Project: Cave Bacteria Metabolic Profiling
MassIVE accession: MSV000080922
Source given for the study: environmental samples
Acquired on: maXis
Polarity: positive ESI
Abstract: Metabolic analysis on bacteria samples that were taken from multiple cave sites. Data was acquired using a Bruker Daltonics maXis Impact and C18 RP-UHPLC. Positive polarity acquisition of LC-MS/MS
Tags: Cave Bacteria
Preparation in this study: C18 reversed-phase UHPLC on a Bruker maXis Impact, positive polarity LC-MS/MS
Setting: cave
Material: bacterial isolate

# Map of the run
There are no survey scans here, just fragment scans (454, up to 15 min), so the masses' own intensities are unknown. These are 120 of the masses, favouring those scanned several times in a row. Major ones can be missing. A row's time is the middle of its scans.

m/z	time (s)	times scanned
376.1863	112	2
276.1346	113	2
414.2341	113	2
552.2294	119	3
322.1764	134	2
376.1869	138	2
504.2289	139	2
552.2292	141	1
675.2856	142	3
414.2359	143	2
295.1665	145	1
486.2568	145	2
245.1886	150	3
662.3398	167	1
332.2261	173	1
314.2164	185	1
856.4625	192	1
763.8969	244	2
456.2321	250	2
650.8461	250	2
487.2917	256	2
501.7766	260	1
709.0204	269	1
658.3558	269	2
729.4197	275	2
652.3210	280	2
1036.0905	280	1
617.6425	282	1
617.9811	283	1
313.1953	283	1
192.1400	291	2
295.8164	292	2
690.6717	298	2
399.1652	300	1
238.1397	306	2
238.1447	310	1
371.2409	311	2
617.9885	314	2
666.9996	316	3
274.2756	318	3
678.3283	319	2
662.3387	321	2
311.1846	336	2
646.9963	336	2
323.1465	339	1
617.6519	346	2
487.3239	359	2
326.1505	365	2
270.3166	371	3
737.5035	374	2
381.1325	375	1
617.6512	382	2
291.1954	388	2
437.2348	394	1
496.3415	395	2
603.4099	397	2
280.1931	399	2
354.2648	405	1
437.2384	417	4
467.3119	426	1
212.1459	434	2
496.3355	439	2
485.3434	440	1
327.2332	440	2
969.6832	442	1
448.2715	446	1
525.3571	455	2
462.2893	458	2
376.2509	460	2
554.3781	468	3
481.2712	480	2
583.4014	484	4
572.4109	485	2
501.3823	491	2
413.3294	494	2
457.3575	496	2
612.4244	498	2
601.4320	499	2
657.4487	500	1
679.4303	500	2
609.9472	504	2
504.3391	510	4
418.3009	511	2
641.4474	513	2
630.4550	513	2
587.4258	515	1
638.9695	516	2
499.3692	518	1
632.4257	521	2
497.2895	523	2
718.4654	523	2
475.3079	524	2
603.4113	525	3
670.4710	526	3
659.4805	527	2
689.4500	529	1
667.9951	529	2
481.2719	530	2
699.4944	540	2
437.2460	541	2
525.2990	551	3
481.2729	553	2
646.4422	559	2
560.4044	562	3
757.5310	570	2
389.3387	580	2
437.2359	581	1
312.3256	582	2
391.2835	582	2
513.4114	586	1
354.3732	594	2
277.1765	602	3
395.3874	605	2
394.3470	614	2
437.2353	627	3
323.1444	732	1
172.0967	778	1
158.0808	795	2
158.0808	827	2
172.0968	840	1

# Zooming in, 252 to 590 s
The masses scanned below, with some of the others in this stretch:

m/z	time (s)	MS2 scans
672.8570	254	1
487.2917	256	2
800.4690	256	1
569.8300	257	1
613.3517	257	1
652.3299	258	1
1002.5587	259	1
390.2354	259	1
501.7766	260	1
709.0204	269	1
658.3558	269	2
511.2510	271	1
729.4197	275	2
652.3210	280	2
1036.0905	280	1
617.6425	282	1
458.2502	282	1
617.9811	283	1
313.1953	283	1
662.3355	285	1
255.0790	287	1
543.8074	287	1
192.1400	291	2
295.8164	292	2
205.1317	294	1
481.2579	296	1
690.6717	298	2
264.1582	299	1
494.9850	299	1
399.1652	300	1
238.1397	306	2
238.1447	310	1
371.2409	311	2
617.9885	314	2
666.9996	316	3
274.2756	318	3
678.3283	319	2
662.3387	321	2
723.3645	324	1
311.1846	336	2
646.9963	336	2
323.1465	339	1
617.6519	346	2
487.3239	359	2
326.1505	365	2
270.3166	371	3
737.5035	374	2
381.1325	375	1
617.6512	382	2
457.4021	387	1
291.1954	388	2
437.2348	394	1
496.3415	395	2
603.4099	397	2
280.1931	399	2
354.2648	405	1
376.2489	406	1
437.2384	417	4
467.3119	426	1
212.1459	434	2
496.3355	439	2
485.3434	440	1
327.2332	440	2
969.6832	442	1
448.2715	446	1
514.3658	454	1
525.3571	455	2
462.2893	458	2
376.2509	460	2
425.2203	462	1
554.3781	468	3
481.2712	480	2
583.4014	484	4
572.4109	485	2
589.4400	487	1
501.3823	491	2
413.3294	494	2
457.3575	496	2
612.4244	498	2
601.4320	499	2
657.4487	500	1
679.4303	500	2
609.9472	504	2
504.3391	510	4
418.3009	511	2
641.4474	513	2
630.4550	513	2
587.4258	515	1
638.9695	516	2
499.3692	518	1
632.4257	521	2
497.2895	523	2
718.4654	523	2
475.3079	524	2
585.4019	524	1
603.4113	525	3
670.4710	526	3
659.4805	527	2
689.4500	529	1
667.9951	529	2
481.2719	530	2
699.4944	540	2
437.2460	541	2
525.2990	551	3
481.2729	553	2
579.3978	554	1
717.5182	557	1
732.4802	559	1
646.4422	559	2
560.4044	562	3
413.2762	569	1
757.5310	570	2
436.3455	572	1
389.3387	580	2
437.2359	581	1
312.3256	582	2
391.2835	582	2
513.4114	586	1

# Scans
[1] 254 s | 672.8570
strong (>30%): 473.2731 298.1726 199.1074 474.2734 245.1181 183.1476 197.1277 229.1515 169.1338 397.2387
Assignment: No confident formula. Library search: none.

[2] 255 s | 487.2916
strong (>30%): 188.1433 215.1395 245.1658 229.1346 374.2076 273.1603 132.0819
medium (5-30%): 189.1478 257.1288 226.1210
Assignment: Likely formula C26H38N4O5 ([M+H]+, ion C26H39N4O5+).
Peaks:
  132.0819 C9H10N+
  188.1433 C13H18N+
  215.1395 C10H19N2O3+
  229.1346 C14H17N2O+
  245.1658 C15H21N2O+
  257.1288 C15H17N2O2+
  273.1603 C16H21N2O2+

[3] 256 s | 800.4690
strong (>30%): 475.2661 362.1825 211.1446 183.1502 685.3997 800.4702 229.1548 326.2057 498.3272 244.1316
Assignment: Ion formula probably C39H62N9O9+.
Peaks:
  183.1502 C10H19N2O+
  211.1446 C11H19N2O2+
  800.4702 C39H62N9O9+ precursor

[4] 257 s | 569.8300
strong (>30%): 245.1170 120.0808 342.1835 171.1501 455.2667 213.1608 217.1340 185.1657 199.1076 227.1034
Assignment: No confident formula. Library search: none.

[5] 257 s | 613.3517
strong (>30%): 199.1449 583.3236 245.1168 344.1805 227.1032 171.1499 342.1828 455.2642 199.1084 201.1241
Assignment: No confident formula. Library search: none.

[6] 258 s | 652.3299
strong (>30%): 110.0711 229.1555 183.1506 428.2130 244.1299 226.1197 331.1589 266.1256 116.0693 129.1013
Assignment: Low-mass fragments fit 116.0693 C5H10NO2+. No confident formula. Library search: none.

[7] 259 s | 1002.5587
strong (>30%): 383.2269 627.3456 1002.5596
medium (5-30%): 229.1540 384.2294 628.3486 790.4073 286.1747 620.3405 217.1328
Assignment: Likely formula C52H75N9O11 ([M+H]+, ion C52H76N9O11+).
Peaks:
  217.1328 C13H17N2O+
  1002.5596 C52H76N9O11+ precursor

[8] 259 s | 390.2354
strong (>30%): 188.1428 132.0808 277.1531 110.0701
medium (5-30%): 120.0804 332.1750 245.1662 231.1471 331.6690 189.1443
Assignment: Ion formula probably C21H32N3O4+. A better scan would help confirm this.
Peaks:
  110.0701 C5H8N3+
  120.0804 C8H10N+
  132.0808 C9H10N+
  188.1428 C13H18N+
  245.1662 C15H21N2O+
  277.1531 C15H21N2O3+

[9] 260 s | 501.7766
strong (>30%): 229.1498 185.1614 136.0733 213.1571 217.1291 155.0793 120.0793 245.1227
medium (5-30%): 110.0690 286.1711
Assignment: No confident formula. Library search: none.

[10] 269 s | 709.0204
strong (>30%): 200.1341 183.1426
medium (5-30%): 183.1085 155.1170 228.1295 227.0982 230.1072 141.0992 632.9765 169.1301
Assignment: No confident formula. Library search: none.

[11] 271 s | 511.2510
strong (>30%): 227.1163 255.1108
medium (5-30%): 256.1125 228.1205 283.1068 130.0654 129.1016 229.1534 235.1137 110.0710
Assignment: Ion formula probably C27H35N4O6+. A better scan would help confirm this.
Peaks:
  110.0710 C5H8N3+
  129.1016 C6H13N2O+
  130.0654 C9H8N+
  229.1534 C11H21N2O3+
  235.1137 C17H15O+

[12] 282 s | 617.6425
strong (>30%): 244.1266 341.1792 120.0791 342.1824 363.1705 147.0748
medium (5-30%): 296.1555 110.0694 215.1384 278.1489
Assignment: Low-mass fragments fit 147.0748 C5H11N2O3+. No confident formula. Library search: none.

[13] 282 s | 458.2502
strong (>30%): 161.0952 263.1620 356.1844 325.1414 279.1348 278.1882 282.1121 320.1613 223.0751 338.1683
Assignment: Likely formula C26H35NO6 ([M+H]+, ion C26H36NO6+).
Peaks:
  161.0952 C11H13O+
  223.0751 C15H11O2+
  263.1620 C16H23O3+
  282.1121 C17H16NO3+
  325.1414 C20H21O4+
  356.1844 C21H26NO4+

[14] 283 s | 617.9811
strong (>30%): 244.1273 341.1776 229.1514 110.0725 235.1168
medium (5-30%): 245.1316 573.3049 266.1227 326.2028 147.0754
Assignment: No confident formula. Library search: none.

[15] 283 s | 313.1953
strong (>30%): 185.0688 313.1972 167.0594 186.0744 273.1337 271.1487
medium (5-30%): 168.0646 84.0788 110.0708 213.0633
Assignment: Precursor loses C3H6 to 271.1487. No confident formula. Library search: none.

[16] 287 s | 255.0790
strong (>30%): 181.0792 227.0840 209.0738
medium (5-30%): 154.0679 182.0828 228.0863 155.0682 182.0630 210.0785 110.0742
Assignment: Ion formula probably C14H11N2O3+. A better scan would help confirm this.

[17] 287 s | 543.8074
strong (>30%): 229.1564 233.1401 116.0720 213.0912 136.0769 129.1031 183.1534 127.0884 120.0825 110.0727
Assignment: Low-mass fragments fit 127.0884 C6H11N2O+, 116.0720 C5H10NO2+. No confident formula. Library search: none.

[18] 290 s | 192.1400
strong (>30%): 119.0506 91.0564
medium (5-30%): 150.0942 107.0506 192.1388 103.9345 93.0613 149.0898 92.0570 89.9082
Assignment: Likely formula C12H17NO ([M+H]+, ion C12H18NO+). Some main peaks are unassigned, so the spectrum may be mixed.

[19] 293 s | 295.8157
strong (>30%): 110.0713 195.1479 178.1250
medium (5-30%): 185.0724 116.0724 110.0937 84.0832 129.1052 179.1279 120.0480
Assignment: No confident formula. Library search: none.

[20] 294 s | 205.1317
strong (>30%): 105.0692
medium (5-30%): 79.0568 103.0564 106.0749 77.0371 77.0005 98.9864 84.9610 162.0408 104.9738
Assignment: Candidate ion formulas, none certain: C12H17N2O+ 0.21. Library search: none.

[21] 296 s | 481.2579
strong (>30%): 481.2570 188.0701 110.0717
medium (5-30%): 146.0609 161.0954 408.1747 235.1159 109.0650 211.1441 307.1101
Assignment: No confident formula. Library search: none.

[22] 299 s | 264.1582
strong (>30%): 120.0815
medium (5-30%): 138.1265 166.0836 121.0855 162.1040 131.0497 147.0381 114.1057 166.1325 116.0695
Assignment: [M+H]+ of C15H21NO3; a weak lead is Phe-C6:0, CCCCCC(=O)NC(Cc1ccccc1)C(=O)O or something close to it.
Peaks:
  116.0695 C5H10NO2+
  120.0815 C8H10N+
  131.0497 C9H7O+
  138.1265 C9H16N+
Structure candidates for C15H21NO3 [M+H]+, most likely first:
  Phe-C6:0, CCCCCC(=O)NC(Cc1ccccc1)C(=O)O: 20%
  2-(4-methylpentanoylamino)-3-phenylpropanoic acid, CC(C)CCC(=O)NC(Cc1ccccc1)C(=O)O: 11%
  other: 69%

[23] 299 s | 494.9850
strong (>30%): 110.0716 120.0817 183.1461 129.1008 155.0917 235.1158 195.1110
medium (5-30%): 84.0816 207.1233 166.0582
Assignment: Low-mass fragments fit 84.0816 C5H10N+. Possible markers: 84.0816 (lysine or pipecolate immonium). No confident formula. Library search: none.

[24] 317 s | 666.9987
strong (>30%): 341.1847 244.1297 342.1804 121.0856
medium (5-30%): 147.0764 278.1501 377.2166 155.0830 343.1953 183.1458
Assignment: Low-mass fragments fit 121.0856 C5H13O3+. No confident formula. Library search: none.

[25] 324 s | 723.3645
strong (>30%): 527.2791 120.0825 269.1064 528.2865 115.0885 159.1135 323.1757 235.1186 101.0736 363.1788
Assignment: Low-mass fragments fit 115.0885 C5H11N2O+. Candidate ion formulas, none certain: C44H47N6O4+ 0.38; C39H47N8O6+ 0.32. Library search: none.

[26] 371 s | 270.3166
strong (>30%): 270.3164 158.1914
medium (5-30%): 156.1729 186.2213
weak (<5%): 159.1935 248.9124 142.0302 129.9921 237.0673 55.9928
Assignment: Ion formula probably C18H40N+.
Peaks:
  156.1729 C10H22N+
  158.1914 C10H24N+
  186.2213 C12H28N+ loss of C6H12
  270.3164 C18H40N+ precursor

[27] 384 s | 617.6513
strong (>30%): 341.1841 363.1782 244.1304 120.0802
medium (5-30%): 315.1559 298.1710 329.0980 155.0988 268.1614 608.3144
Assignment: No confident formula. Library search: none.

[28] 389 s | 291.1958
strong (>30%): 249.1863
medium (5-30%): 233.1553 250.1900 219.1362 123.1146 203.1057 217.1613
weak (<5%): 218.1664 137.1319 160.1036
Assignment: Ion formula probably C18H27O3+.
Peaks:
  137.1319 C10H17+
  203.1057 C13H15O2+ loss of C5H12O
  217.1613 C15H21O+ loss of C3H6O2
  219.1362 C14H19O2+ loss of C4H8O
  233.1553 C15H21O2+ loss of C3H6O
  249.1863 C16H25O2+ loss of C2H2O

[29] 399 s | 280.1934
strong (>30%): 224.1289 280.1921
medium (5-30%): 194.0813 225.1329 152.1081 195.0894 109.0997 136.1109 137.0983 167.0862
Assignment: Ion formula probably C16H26NO3+.
Peaks:
  109.0997 C8H13+
  136.1109 C9H14N+
  152.1081 C9H14NO+
  167.0862 C13H11+
  194.0813 C10H12NO3+ loss of C6H14
  224.1289 C12H18NO3+ loss of C4H8
  280.1921 C16H26NO3+ precursor

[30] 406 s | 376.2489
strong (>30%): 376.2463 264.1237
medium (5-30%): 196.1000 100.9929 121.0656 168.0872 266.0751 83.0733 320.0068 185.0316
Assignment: The ion is C20H35NNaO4+. This ion alone may not settle the call.

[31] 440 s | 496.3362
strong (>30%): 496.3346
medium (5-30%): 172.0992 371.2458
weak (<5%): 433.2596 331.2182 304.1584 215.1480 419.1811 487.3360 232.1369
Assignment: Ion formula probably C24H51NO7P+. A better scan would help confirm this.

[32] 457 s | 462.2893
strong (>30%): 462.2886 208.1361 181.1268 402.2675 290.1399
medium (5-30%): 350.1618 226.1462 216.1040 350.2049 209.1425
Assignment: Precursor loses C2H4O2 to 402.2675. No confident formula. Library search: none.

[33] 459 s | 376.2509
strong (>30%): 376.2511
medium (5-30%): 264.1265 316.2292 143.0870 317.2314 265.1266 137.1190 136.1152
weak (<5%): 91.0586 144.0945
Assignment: Ion formula probably C22H34NO4+. A better scan would help confirm this.
Peaks:
  143.0870 C11H11+
  316.2292 C20H30NO2+ loss of C2H4O2
  376.2511 C22H34NO4+ precursor

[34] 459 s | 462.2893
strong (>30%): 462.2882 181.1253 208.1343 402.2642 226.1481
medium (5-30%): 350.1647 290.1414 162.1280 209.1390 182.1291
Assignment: No confident formula. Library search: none.

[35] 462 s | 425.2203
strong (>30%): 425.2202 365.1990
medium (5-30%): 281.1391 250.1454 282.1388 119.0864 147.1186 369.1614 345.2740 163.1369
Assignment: Precursor loses C4H8 to 369.1614, C2H4O2 to 365.1990. No confident formula. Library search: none.

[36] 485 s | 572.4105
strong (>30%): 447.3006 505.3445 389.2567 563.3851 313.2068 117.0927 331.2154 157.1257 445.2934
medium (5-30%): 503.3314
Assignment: Ion formula probably C31H58NO8+. This spectrum alone may not be enough to confirm it.
Peaks:
  117.0927 C6H13O2+
  331.2154 C17H31O6+
  389.2567 C20H37O7+
  447.3006 C23H43O8+

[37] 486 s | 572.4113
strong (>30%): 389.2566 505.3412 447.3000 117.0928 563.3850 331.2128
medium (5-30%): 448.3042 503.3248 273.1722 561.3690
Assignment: Low-mass fragments fit 117.0928 C6H13O2+. Candidate ion formulas, none certain: C31H58NO8+ 0.08. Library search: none.

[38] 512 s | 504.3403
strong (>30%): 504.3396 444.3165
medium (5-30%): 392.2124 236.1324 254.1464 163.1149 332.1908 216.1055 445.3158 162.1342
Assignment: Precursor loses C2H4O2 to 444.3165. No confident formula. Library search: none.

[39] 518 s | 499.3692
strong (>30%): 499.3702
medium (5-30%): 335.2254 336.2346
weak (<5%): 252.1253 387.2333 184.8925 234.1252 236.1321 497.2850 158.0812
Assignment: No confident formula. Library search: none.

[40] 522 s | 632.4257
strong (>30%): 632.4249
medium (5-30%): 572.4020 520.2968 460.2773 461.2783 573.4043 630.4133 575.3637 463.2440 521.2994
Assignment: Precursor loses C2H4O2 to 572.4020. No confident formula. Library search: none.

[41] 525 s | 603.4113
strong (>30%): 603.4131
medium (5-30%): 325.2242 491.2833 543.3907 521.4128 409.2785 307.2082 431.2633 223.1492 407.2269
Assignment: Precursor loses C2H4O2 to 543.3907. No confident formula. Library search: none.

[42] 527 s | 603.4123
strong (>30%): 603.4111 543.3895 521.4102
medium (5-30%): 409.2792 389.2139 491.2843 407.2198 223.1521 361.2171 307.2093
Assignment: Precursor loses C2H4O2 to 543.3895. No confident formula. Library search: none.

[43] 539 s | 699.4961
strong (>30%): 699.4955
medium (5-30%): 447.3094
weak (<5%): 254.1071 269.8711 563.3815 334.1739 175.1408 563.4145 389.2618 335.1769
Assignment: Ion formula probably C39H72O8P+. This ion alone may not settle the call.

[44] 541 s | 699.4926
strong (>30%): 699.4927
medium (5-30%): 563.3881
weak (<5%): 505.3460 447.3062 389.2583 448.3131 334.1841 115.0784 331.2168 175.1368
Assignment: Ion formula probably C39H72O8P+. This ion alone may not settle the call.

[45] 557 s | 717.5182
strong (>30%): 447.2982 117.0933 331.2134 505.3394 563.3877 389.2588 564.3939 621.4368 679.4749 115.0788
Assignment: No confident formula. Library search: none.

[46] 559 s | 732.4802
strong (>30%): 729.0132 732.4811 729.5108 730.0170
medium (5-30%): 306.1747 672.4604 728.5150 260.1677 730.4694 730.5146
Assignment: Precursor loses C2H4O2 to 672.4604. No confident formula. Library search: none.

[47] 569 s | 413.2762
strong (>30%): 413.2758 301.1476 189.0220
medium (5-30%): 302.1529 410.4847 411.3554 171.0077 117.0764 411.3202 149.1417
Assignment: Low-mass fragments fit 149.1417 C5H17N4O+. No confident formula. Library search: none.

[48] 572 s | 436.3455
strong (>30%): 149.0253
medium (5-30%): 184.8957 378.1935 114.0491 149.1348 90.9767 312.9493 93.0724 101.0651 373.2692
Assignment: Ion formula probably C26H46NO4+. A better scan would help confirm this.

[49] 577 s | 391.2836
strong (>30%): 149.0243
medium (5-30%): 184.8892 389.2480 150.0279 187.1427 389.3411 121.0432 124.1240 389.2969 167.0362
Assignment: [M+H]+ of C24H38O4; a weak lead is Dioctyl Phthalate, CCCCCCCCOC(=O)c1ccccc1C(=O)OCCCCCCCC or something close to it.
Peaks:
  149.0243 C8H5O3+

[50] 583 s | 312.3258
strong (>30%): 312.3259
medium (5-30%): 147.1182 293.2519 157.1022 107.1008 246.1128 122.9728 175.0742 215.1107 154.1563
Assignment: Ion formula probably C20H42NO+. A better scan would help confirm this.

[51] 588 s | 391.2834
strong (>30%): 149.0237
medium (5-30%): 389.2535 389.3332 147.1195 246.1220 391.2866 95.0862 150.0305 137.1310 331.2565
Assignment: Ion formula probably C24H39O4+. Some main peaks are unassigned, so the spectrum may be mixed.

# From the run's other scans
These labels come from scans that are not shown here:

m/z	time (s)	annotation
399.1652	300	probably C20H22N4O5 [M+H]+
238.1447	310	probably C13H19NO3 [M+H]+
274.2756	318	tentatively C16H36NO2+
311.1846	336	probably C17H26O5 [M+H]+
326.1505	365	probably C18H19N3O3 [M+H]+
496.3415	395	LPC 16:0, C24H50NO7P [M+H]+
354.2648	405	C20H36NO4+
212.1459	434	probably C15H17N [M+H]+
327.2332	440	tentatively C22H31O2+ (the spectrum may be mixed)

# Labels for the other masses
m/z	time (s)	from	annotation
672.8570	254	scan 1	not assigned
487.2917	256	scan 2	probably C26H38N4O5 [M+H]+
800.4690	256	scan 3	tentatively C39H62N9O9+
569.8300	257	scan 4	not assigned
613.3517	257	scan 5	not assigned
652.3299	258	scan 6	not assigned
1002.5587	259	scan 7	probably C52H75N9O11 [M+H]+
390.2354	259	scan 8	tentatively C21H32N3O4+
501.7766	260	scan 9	not assigned
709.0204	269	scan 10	not assigned
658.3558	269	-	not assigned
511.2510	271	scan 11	tentatively C27H35N4O6+
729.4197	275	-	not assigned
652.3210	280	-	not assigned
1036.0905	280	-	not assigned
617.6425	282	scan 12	not assigned
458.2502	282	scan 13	probably C26H35NO6 [M+H]+
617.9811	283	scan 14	not assigned
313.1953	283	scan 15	not assigned
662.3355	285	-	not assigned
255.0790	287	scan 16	tentatively C14H11N2O3+
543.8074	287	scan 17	not assigned
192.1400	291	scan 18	probably C12H17NO [M+H]+ (the spectrum may be mixed)
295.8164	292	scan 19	not assigned
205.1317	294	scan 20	not assigned
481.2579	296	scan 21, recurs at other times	not assigned (perhaps background, or a peak's tail)
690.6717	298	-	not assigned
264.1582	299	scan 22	tentatively Phe-C6:0 or an isomer, C15H21NO3 [M+H]+
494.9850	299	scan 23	not assigned
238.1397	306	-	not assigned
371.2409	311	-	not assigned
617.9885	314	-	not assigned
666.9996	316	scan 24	not assigned
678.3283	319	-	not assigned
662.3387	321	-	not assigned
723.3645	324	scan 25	not assigned
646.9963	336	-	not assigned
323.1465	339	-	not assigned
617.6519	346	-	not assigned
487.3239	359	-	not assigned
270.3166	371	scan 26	tentatively C18H40N+
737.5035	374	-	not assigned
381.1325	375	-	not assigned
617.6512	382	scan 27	not assigned
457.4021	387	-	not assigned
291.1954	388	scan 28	tentatively C18H27O3+
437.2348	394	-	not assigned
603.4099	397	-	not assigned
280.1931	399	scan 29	tentatively C16H26NO3+
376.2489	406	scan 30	probably C20H35NNaO4+
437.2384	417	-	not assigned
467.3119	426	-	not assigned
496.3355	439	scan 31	tentatively C24H51NO7P+
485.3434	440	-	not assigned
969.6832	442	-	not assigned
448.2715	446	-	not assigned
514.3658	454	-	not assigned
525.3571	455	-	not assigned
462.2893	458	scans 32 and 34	not assigned
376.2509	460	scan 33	tentatively C22H34NO4+
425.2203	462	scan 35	not assigned
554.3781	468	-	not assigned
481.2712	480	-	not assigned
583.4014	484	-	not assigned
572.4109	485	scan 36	tentatively C31H58NO8+
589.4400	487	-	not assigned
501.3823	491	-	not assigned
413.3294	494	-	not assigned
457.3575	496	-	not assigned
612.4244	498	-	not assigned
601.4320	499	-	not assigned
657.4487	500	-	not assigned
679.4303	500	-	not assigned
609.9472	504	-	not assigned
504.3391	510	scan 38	not assigned
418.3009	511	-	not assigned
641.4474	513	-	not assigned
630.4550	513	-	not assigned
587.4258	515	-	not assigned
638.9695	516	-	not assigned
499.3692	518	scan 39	not assigned
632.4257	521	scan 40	not assigned
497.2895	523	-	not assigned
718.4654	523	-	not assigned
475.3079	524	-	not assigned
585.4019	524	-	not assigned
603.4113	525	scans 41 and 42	not assigned
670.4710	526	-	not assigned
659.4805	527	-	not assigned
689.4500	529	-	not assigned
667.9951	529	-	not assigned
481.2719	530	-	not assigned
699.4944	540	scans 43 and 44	tentatively C39H72O8P+
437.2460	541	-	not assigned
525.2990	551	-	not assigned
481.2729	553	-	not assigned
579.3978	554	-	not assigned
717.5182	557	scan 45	not assigned
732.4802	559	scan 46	not assigned
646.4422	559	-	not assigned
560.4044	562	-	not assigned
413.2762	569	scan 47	not assigned
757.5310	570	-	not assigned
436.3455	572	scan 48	tentatively C26H46NO4+
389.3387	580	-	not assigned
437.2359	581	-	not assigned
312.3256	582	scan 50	tentatively C20H42NO+
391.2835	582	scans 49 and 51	tentatively Dioctyl Phthalate or an isomer, C24H38O4 [M+H]+, usually a lab contaminant
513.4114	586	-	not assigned